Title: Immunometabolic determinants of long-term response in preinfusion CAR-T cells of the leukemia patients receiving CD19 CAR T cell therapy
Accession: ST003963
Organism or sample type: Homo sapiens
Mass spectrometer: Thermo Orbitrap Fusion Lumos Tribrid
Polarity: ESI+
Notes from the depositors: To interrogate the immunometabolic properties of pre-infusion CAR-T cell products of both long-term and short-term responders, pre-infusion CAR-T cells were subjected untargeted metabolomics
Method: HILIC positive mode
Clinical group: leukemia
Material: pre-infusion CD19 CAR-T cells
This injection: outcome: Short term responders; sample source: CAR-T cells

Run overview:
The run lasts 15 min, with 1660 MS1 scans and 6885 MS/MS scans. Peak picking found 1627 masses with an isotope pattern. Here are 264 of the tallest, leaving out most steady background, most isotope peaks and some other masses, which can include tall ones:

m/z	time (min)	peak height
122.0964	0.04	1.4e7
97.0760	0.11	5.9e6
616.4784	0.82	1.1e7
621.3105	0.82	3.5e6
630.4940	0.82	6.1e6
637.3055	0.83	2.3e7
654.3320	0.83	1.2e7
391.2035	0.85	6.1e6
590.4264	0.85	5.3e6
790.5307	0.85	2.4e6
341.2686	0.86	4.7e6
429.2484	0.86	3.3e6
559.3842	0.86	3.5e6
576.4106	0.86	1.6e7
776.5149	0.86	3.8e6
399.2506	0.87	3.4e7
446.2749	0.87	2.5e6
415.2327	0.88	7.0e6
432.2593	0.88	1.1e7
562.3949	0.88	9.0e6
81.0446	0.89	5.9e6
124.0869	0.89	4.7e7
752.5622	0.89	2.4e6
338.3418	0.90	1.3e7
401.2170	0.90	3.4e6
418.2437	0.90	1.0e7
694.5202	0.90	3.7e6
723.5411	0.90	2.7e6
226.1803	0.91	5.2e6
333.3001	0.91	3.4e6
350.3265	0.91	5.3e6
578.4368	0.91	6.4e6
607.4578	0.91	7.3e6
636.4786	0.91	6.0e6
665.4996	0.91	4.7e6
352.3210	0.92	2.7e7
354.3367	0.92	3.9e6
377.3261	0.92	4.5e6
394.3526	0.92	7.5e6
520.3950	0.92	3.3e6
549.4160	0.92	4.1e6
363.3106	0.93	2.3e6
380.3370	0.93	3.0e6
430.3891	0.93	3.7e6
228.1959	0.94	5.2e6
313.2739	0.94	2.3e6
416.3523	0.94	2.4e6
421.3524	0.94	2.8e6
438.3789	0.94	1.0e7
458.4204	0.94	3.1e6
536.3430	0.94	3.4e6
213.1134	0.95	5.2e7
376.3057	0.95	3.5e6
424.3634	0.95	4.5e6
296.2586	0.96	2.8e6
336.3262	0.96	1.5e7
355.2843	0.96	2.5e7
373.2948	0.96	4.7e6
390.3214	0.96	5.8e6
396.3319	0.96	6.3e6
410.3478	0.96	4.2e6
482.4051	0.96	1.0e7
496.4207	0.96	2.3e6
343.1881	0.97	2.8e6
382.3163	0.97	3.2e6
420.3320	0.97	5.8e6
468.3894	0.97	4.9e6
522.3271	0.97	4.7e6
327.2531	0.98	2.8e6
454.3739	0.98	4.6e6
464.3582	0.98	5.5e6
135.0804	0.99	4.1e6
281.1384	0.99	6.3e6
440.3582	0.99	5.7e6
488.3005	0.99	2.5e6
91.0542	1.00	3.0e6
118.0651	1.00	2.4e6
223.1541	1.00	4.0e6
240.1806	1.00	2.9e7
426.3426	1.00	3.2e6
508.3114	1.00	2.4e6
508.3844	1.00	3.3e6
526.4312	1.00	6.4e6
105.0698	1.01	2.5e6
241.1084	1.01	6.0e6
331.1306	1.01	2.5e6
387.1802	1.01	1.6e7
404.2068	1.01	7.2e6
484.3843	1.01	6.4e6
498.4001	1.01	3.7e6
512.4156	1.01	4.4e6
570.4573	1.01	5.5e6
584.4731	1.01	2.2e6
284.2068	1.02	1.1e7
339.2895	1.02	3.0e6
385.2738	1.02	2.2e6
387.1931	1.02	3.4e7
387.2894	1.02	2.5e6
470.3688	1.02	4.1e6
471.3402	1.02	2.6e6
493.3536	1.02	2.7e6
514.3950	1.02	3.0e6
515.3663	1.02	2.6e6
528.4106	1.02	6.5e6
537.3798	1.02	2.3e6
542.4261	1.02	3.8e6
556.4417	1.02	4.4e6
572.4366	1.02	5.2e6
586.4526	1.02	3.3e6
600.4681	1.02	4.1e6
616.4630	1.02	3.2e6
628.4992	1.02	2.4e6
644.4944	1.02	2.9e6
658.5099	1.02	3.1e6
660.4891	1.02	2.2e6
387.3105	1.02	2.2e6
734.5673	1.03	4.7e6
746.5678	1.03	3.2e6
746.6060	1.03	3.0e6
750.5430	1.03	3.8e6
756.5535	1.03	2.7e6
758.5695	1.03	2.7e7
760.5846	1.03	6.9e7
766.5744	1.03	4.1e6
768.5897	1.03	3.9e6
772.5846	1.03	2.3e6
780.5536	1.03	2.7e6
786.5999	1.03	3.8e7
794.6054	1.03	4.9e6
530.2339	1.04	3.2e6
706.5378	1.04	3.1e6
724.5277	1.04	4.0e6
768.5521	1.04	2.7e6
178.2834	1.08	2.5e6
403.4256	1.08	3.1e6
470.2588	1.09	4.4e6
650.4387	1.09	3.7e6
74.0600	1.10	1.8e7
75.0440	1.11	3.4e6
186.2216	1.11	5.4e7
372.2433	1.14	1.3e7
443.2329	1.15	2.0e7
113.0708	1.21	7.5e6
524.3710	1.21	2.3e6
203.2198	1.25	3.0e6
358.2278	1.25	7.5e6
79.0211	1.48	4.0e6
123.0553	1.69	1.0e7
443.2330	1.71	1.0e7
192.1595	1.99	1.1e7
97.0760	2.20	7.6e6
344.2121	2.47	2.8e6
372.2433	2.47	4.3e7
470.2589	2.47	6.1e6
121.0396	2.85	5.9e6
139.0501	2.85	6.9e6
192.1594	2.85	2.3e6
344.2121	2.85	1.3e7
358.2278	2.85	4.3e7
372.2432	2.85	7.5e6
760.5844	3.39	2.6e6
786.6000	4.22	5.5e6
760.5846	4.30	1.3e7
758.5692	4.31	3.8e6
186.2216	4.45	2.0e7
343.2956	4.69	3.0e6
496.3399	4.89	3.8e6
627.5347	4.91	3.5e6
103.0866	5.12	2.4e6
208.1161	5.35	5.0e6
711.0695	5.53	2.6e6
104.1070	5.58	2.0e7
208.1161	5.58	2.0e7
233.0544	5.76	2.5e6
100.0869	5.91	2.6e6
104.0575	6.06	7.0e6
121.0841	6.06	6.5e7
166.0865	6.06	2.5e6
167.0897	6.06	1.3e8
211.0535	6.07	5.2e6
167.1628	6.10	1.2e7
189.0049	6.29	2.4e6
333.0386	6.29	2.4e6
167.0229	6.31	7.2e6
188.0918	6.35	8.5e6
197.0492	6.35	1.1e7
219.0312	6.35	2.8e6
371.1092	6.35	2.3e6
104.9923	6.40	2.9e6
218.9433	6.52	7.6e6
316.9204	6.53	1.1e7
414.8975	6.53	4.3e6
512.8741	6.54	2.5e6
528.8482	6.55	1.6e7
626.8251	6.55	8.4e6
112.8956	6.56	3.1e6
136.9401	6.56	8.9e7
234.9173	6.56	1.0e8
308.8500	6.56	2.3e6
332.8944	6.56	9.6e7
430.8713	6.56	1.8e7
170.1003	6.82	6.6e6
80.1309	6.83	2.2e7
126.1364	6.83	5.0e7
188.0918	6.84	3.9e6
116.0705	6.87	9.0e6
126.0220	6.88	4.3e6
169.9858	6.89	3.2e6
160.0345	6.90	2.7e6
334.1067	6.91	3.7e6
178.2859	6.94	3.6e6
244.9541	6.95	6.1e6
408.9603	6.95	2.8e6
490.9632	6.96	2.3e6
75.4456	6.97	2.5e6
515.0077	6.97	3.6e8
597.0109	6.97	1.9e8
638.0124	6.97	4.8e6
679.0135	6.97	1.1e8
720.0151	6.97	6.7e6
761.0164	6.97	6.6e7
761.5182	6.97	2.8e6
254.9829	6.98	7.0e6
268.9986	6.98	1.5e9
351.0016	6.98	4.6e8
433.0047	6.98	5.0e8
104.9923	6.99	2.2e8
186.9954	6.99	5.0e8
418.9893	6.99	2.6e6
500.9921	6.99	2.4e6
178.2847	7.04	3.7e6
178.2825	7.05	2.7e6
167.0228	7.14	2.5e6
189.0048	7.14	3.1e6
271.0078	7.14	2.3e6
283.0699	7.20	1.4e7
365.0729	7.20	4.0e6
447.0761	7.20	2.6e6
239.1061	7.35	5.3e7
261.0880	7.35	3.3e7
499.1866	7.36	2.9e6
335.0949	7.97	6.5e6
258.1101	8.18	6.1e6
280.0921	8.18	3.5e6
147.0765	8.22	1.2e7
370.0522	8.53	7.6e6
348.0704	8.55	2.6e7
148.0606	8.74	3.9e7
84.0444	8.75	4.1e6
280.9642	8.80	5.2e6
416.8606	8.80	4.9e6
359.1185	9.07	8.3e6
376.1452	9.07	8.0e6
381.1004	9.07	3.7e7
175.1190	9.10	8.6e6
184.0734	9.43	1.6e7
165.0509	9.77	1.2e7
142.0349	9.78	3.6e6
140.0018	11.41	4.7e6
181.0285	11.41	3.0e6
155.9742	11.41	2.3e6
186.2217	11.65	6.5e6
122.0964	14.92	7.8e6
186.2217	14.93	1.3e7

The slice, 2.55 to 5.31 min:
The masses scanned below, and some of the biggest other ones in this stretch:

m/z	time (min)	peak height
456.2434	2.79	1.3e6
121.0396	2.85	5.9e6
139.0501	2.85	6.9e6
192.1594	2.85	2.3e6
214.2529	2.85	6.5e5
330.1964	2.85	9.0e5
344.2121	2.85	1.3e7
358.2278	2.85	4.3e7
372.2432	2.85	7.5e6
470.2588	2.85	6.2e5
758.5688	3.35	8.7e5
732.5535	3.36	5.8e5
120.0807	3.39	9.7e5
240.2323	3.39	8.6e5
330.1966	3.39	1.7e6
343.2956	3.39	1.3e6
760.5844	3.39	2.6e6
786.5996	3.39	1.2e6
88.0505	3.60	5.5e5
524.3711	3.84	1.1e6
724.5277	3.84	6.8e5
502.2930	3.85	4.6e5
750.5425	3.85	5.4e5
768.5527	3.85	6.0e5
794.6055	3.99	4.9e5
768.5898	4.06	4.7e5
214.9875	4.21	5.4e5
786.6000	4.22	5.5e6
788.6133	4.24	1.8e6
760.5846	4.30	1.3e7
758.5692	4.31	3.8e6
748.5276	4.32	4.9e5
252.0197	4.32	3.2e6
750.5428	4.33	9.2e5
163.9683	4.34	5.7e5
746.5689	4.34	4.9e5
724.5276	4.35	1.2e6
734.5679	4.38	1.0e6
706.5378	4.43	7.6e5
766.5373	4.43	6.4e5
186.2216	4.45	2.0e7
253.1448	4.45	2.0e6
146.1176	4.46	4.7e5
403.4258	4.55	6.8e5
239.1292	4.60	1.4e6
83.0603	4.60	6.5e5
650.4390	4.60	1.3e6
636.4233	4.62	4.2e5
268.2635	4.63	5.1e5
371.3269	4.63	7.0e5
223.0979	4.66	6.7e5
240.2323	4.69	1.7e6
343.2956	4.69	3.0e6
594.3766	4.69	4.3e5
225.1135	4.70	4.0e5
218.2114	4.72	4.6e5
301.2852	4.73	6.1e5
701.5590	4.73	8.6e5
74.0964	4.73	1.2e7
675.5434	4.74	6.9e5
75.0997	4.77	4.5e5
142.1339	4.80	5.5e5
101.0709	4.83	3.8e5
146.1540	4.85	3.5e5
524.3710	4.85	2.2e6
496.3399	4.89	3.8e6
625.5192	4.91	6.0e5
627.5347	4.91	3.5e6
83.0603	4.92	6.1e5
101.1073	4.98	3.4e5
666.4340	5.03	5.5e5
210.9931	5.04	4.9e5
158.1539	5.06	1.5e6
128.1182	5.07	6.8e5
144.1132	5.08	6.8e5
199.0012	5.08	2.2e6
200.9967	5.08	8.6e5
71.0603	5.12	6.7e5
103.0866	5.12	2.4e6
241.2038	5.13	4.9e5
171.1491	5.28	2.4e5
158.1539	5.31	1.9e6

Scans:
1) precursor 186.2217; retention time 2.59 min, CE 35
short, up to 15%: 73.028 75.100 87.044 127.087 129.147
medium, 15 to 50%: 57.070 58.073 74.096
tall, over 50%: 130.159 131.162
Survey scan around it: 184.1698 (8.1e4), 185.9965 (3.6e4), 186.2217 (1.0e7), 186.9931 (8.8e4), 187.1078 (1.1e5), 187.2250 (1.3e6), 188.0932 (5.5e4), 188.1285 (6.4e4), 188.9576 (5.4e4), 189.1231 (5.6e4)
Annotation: Composition C12H28N+; not identified further. Some main peaks are unassigned, so the spectrum may be mixed.

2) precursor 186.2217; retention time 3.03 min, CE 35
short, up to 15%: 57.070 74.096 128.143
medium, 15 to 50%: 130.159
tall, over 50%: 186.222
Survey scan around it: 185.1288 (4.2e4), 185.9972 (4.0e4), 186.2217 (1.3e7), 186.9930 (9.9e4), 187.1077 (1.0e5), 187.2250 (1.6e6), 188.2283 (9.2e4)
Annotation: Composition C12H28N+; not identified further. Likely class: Organonitrogen compounds.
Annotated peaks: 57.070 C4H9+; 74.096 C4H12N+; 128.143 C8H18N+; 130.159 C8H20N+; 186.222 C12H28N+ precursor

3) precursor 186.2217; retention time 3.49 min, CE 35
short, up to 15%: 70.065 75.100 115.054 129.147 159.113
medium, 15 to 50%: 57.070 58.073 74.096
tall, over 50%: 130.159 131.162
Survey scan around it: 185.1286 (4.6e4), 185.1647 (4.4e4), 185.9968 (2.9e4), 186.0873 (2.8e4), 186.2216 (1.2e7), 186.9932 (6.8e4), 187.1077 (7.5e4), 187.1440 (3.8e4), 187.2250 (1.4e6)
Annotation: Composition C12H28N+; not identified further. Some main peaks are unassigned, so the spectrum may be mixed.

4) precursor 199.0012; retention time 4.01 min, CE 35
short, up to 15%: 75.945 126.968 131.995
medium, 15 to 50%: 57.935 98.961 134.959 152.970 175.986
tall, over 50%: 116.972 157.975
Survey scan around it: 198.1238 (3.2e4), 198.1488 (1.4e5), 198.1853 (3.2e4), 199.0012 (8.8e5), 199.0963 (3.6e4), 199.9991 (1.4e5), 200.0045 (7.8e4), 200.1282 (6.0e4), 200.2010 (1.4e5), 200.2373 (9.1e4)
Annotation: Reads as inorganic or metal-containing ion.

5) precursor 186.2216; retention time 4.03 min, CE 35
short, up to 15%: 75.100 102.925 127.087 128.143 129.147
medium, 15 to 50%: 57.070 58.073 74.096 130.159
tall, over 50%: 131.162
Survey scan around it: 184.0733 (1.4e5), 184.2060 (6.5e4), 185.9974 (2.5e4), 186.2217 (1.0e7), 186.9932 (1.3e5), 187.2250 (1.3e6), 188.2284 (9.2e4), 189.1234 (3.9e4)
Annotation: Composition C12H28N+; not identified further. Some main peaks are unassigned, so the spectrum may be mixed.

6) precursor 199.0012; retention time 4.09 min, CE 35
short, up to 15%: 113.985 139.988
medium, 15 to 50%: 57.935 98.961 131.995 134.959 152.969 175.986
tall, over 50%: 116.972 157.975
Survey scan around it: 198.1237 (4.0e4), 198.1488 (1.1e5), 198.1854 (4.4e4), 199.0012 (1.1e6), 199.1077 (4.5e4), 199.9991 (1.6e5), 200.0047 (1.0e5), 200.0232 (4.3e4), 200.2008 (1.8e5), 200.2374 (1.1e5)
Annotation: Reads as inorganic or metal-containing ion.

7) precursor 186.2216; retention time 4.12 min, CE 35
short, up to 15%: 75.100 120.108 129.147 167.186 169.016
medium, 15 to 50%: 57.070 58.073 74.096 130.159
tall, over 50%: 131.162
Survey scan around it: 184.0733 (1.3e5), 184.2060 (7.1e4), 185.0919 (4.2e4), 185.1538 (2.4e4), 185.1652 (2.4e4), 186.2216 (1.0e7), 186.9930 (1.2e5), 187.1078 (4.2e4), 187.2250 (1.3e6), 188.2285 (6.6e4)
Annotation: Composition C12H28N+; not identified further. Some main peaks are unassigned, so the spectrum may be mixed.

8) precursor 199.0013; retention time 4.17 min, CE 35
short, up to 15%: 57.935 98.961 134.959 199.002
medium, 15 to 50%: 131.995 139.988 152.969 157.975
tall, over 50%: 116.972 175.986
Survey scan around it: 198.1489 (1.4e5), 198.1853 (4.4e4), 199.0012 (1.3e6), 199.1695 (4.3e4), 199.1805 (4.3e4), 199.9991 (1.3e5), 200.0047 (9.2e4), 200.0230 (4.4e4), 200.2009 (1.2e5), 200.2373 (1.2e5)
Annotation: Reads as inorganic or metal-containing ion.

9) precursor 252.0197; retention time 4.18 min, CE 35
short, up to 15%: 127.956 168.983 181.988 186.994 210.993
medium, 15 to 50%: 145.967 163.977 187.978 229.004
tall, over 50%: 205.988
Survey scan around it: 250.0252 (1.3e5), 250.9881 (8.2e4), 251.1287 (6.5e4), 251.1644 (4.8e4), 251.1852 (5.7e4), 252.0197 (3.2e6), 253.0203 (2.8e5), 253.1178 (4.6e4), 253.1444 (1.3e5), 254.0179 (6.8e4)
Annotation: Reads as inorganic or metal-containing ion.

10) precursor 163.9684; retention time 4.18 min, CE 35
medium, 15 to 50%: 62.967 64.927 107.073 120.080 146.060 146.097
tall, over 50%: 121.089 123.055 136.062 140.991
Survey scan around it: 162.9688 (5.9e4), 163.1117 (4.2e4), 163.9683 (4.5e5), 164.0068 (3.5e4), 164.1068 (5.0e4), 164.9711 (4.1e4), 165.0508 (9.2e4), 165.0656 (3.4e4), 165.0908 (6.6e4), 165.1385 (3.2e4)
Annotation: No confident formula. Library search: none.

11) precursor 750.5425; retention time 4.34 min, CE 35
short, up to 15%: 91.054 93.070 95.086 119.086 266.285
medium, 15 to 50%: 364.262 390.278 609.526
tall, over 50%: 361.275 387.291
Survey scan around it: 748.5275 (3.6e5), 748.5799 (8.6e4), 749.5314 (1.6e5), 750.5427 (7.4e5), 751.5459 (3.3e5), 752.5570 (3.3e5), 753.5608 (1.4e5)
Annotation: Composition C43H77NO7P+; not identified further. Likely class: Glycerophospholipids.
Annotated peaks: 91.054 C7H7+; 93.070 C7H9+; 95.086 C7H11+; 119.086 C9H11+; 266.285 C18H36N+; 361.275 C23H37O3+; 364.262 C18H39NO4P+; 387.291 C25H39O3+; 609.526 C41H69O3+

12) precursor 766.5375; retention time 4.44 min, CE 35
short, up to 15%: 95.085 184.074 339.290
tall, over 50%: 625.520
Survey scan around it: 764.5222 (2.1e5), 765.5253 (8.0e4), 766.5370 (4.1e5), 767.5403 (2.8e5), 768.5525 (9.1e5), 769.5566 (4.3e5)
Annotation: Composition C43H77NO8P+; not identified further. Likely class: Glycerophospholipids.
Annotated peaks: 184.074 C5H15NO4P+; 339.290 C21H39O3+; 625.520 C41H69O4+

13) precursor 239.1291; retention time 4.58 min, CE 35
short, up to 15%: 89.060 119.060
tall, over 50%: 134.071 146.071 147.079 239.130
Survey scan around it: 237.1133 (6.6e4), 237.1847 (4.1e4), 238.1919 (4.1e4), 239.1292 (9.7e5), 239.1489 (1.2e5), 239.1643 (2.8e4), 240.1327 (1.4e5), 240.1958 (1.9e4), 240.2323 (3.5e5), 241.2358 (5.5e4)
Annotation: Ion C14H15N4+, likely [M+H]+ of C14H14N4; structure open.
Annotated peaks: 134.071 C7H8N3+; 146.071 C8H8N3+; 147.079 C8H9N3+•; 239.130 C14H15N4+ precursor

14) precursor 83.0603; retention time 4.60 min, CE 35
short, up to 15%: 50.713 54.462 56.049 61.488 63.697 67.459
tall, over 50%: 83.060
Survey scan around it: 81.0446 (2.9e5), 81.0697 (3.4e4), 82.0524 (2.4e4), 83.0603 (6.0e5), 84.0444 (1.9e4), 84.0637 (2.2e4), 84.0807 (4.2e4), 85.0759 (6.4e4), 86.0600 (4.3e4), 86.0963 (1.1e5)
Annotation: Composition C4H7N2+; not identified further. A better scan would help confirm this.

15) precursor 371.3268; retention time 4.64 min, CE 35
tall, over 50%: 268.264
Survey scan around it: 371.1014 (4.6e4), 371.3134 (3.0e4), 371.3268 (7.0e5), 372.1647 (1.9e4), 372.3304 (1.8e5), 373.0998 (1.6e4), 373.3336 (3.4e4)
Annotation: Composition C21H43N2O3+; not identified further.
Annotated peaks: 268.264 C17H34NO+

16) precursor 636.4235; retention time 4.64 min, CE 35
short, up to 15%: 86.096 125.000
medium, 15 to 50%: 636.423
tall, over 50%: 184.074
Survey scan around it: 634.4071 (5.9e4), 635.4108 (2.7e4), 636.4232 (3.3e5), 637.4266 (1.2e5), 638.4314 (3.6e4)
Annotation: Ion C32H63NO9P+, likely [M+H]+ of C32H62NO9P; structure open. Likely class: Glycerophospholipids.
Annotated peaks: 86.096 C5H12N+; 125.000 C2H6O4P+; 184.074 C5H15NO4P+; 636.423 C32H63NO9P+ precursor

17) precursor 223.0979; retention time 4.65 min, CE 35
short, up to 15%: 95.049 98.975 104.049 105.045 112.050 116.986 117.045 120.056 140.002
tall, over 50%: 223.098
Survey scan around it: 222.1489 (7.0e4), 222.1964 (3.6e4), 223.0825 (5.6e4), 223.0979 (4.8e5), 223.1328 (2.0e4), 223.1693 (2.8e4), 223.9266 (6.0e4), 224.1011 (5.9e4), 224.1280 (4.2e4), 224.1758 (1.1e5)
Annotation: The ion at 112.050 would be the monomer if this is a proton-bound dimer. Small ions: 117.045 C7H5N2+, 105.045 C6H5N2+, 104.049 C7H6N+, 95.049 C6H7O+. No confident formula. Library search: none.

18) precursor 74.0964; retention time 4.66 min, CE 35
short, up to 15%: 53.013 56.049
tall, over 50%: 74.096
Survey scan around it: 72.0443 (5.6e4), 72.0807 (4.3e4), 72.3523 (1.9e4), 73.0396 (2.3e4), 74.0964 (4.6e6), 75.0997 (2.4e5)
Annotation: Composition C4H12N+; not identified further. Possibly formed in the source.

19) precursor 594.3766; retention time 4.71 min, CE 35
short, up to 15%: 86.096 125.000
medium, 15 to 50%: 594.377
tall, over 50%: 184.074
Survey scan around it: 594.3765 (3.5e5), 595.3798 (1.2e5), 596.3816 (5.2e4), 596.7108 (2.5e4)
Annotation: Probably PC 21:1;O, C29H56NO9P, as [M+H]+.
Annotated peaks: 86.096 C5H12N+; 125.000 C2H6O4P+; 184.074 C5H15NO4P+; 594.377 C29H57NO9P+ precursor

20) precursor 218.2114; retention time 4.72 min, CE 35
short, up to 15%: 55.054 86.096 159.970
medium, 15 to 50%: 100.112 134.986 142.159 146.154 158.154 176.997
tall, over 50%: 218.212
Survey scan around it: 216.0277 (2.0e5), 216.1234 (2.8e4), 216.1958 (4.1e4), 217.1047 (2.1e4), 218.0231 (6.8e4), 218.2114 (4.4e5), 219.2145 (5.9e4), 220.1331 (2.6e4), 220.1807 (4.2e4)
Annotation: Ion C12H28NO2+, likely [M+H]+ of C12H27NO2; structure open.
Ranked candidates for C12H27NO2 [M+H]+: 0.33 4-[butyl(3-hydroxybutyl)amino]butan-2-ol, CCCCN(CCC(C)O)CCC(C)O; 0.67 other
Annotated peaks: 55.054 C4H7+; 86.096 C5H12N+; 100.112 C6H14N+; 142.159 C9H20N+; 146.154 C8H20NO+; 158.154 C9H20NO+; 218.212 C12H28NO2+ precursor

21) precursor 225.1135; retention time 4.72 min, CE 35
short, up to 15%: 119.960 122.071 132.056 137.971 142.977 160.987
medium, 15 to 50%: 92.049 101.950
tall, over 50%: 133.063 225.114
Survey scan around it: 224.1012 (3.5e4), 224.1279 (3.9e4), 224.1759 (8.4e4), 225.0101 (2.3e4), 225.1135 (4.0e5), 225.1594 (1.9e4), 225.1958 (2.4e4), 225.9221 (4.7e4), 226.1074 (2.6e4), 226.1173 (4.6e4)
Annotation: Small ions: 132.056 C7H6N3+, 92.049 C6H6N+. No confident formula. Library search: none.

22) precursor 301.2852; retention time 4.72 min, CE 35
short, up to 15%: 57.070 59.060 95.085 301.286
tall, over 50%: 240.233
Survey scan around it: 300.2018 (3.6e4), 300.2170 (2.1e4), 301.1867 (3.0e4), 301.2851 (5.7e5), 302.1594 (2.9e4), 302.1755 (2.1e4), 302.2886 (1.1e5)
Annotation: [M+H]+ of C17H36N2O2; a weak lead is lauramidopropyl dimethylamine oxide, CCCCCCCCCCCC(=O)NCCC[N+](C)(C)[O-] or something close to it. Likely class: Fatty Acyls.
Ranked candidates for C17H36N2O2 [M+H]+: 0.45 lauramidopropyl dimethylamine oxide, CCCCCCCCCCCC(=O)NCCC[N+](C)(C)[O-]; 0.55 other
Annotated peaks: 59.060 C2H7N2+; 240.233 C15H30NO+; 301.286 C17H37N2O2+ precursor

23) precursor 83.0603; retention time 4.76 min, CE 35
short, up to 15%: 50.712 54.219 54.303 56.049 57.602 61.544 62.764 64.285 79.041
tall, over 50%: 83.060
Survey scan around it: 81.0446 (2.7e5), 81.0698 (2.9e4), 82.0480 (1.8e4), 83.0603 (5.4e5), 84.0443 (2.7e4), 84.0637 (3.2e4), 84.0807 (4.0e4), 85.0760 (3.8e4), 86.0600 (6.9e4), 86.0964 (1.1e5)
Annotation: Composition C4H7N2+; not identified further. A better scan would help confirm this.

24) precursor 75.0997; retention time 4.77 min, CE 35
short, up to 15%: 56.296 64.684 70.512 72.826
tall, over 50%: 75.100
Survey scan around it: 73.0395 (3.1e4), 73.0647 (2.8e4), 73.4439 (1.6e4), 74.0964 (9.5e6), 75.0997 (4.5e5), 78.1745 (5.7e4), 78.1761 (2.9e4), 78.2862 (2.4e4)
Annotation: Tentative composition C4H12N+. What was isolated is the M+1 isotope of that ion.

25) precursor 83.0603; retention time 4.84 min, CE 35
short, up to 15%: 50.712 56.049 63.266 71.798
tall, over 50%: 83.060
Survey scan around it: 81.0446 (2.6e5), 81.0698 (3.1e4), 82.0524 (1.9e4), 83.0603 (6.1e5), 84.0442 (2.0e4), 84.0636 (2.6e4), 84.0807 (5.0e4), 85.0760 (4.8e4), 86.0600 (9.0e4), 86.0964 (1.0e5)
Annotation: Ion C4H7N2+, likely [M+H]+ of C4H6N2; structure open. A better scan would help confirm this.
Ranked candidates for C4H6N2 [M+H]+: 0.37 Fomepizole, Cc1cn[nH]c1; 0.13 1-Methylimidazole, Cn1ccnc1; 0.05 4-methylimidazole, Cc1cnc[nH]1; 0.45 other
Annotated peaks: 56.049 C3H6N+; 83.060 C4H7N2+ precursor

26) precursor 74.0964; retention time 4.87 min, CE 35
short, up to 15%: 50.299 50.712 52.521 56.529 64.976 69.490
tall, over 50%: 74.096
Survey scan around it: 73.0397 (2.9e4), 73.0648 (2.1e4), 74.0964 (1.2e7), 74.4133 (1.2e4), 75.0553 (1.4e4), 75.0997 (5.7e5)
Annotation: Tentative composition C4H12N+. A better scan would help confirm this.

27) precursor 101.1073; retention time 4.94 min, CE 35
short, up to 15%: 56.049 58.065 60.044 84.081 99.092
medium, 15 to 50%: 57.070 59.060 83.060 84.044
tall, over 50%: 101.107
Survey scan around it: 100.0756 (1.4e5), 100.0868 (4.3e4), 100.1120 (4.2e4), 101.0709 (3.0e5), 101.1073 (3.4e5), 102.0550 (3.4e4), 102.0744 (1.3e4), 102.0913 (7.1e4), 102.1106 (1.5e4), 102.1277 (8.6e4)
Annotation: Ion C5H13N2+, likely [M+H]+ of C5H12N2; structure open. The spectrum may be mixed.
Ranked candidates for C5H12N2 [M+H]+: 0.11 N-Methylpiperazine, CN1CCNCC1; 0.08 1,4-Diazacycloheptane, C1CNCCNC1; 0.04 2-methylpiperazine, CC1CNCCN1; 0.77 other
Annotated peaks: 56.049 C3H6N+; 57.070 C4H9+; 58.065 C3H8N+; 59.060 C2H7N2+; 84.081 C5H10N+; 101.107 C5H13N2+ precursor

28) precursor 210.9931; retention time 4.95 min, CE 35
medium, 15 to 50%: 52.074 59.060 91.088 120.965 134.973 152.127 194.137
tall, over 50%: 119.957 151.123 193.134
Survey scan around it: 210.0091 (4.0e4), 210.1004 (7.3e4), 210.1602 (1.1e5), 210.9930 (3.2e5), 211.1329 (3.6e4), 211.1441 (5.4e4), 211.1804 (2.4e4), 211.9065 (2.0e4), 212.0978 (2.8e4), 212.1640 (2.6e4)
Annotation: Reads as inorganic or metal-containing ion. A better scan would help confirm this.

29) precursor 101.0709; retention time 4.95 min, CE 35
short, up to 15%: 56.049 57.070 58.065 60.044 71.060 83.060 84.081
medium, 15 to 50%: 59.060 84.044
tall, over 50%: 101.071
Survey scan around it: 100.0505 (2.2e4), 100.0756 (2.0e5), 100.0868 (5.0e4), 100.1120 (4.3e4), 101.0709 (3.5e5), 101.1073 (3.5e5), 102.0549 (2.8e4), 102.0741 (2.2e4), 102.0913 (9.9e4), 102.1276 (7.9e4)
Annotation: Ion C4H9N2O+, likely [M+H]+ of C4H8N2O; structure open. The spectrum may be mixed.
Annotated peaks: 56.049 C3H6N+; 58.065 C3H8N+; 59.060 C2H7N2+; 60.044 C2H6NO+; 71.060 C3H7N2+; 83.060 C4H7N2+; 84.044 C4H6NO+; 101.071 C4H9N2O+ precursor

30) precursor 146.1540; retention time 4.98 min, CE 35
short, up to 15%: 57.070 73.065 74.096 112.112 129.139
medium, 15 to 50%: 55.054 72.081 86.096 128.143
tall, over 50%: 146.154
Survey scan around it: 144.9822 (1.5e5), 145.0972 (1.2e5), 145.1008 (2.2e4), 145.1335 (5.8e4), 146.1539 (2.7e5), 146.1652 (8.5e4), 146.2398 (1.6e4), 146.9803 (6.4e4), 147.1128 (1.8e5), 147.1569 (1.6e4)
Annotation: Ion C8H20NO+, likely [M+H]+ of C8H19NO; structure open.
Annotated peaks: 55.054 C4H7+; 57.070 C4H9+; 72.081 C4H10N+; 73.065 C4H9O+; 74.096 C4H12N+; 86.096 C5H12N+; 112.112 C7H14N+; 128.143 C8H18N+; 146.154 C8H20NO+ precursor

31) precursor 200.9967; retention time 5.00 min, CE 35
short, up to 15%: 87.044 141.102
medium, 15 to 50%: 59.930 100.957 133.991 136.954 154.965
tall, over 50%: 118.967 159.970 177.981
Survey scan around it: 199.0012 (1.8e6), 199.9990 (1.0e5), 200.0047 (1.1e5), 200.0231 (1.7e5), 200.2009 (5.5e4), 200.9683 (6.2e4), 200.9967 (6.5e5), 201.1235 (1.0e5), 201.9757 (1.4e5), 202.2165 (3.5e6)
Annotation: Reads as inorganic or metal-containing ion.

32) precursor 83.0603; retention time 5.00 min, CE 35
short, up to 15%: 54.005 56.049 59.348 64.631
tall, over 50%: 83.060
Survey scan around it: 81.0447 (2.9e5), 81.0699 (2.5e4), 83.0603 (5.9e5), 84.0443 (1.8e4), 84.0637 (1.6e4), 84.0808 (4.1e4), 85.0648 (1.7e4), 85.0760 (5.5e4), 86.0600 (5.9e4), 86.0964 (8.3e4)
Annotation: Ion C4H7N2+, likely [M+H]+ of C4H6N2; structure open. Likely class: Azoles. A better scan would help confirm this.
Ranked candidates for C4H6N2 [M+H]+: 0.47 Fomepizole, Cc1cn[nH]c1; 0.05 4-methylimidazole, Cc1cnc[nH]1; 0.03 N-methylpyrazole, Cn1cccn1; 0.45 other
Annotated peaks: 56.049 C3H6N+; 83.060 C4H7N2+ precursor

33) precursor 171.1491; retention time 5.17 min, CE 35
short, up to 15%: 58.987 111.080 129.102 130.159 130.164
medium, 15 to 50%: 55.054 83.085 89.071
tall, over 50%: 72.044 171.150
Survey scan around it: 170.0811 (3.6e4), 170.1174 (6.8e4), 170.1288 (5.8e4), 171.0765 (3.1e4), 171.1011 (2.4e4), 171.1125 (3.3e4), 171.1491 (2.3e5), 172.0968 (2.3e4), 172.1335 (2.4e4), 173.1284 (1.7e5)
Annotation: Tentatively 3-Cyclohexyl-1,1-dimethylurea, CN(C)C(=O)NC1CCCCC1 (C9H18N2O, [M+H]+).
Ranked candidates for C9H18N2O [M+H]+: 0.51 3-Cyclohexyl-1,1-dimethylurea, CN(C)C(=O)NC1CCCCC1; 0.49 other
Annotated peaks: 55.054 C4H7+; 72.044 C3H6NO+; 83.085 C6H11+; 89.071 C3H9N2O+; 111.080 C7H11O+; 129.102 C6H13N2O+; 171.150 C9H19N2O+ precursor

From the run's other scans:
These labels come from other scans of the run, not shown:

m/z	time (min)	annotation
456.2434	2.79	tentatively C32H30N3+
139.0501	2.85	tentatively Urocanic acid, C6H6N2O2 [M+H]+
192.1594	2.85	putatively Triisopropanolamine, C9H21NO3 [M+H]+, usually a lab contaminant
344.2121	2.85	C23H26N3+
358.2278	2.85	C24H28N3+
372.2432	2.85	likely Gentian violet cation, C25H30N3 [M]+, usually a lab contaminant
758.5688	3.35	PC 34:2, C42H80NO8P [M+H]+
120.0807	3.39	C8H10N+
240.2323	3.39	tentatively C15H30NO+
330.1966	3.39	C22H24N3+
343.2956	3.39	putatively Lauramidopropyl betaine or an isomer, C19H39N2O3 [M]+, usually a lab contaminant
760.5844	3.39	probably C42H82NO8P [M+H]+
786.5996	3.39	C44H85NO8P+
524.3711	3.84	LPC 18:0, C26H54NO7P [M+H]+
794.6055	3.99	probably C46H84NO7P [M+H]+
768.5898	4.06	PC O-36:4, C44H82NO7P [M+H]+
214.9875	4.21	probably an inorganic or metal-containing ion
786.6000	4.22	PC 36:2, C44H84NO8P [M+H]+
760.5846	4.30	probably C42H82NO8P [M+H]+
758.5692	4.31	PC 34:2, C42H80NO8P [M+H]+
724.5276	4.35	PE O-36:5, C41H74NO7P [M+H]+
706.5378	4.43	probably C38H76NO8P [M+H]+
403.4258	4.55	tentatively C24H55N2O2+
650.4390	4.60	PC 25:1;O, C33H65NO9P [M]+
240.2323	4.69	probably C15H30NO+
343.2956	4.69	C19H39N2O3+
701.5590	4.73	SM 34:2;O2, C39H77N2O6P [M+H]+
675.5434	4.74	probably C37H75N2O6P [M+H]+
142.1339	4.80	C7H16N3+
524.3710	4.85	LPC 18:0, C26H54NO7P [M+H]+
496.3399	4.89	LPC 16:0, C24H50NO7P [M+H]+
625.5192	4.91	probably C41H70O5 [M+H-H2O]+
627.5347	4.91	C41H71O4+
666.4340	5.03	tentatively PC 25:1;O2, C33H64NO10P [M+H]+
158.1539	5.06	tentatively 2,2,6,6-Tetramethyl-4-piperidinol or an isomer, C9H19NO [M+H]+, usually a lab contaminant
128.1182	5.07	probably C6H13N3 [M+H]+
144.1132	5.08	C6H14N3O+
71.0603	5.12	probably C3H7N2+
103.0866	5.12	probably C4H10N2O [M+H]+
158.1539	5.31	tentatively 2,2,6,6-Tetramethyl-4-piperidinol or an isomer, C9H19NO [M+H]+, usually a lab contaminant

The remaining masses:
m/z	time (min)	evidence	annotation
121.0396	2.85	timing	probably [M+H-H2O]+ of the molecule that gives 139.0501 (tentatively Urocanic acid)
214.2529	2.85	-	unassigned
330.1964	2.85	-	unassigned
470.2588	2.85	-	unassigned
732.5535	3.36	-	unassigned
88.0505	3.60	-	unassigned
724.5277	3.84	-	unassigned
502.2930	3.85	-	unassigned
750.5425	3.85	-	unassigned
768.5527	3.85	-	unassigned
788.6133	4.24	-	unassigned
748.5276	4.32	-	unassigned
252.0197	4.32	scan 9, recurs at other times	probably an inorganic or metal-containing ion (perhaps background, or a peak's tail)
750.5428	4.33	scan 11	C43H77NO7P+
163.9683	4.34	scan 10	unassigned
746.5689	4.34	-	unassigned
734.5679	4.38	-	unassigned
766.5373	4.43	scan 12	C43H77NO8P+
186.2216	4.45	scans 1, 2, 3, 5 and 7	probably C12H28N+ (the spectrum may be mixed)
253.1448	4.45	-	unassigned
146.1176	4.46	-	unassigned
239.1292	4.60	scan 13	probably C14H14N4 [M+H]+
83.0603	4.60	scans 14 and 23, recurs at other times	probably C4H7N2+ (perhaps background, or a peak's tail)
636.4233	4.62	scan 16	probably C32H62NO9P [M+H]+
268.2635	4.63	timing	probably an in-source fragment of the molecule that gives 371.3269 (C21H43N2O3+)
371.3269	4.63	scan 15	C21H43N2O3+
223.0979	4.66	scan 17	unassigned
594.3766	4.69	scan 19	likely PC 21:1;O, C29H56NO9P [M+H]+
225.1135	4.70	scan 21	unassigned
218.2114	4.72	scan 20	probably C12H27NO2 [M+H]+
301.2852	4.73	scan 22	tentatively lauramidopropyl dimethylamine oxide or an isomer, C17H36N2O2 [M+H]+, usually a lab contaminant
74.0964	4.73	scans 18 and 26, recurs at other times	probably C4H12N+ (perhaps background, or a peak's tail)
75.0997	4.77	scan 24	perhaps an isotope peak of C4H12N+
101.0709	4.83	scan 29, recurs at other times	probably C4H8N2O [M+H]+ (the spectrum may be mixed) (perhaps background, or a peak's tail)
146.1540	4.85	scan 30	probably C8H19NO [M+H]+
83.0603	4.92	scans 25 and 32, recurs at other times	probably C4H6N2 [M+H]+ (perhaps background, or a peak's tail)
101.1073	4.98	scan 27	probably C5H12N2 [M+H]+ (the spectrum may be mixed)
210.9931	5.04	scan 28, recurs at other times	probably an inorganic or metal-containing ion (perhaps background, or a peak's tail)
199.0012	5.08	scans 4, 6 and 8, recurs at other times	probably an inorganic or metal-containing ion (perhaps background, or a peak's tail)
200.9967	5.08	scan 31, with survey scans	probably an isotope peak of 199.0012
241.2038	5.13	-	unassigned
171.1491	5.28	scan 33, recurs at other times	tentatively 3-Cyclohexyl-1,1-dimethylurea, C9H18N2O [M+H]+ (perhaps background, or a peak's tail)

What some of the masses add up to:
- At 2.85 min, 2 masses probably come from one molecule, tentatively Urocanic acid (C6H6N2O2): 139.0501 [M+H]+ and 121.0396 [M+H-H2O]+.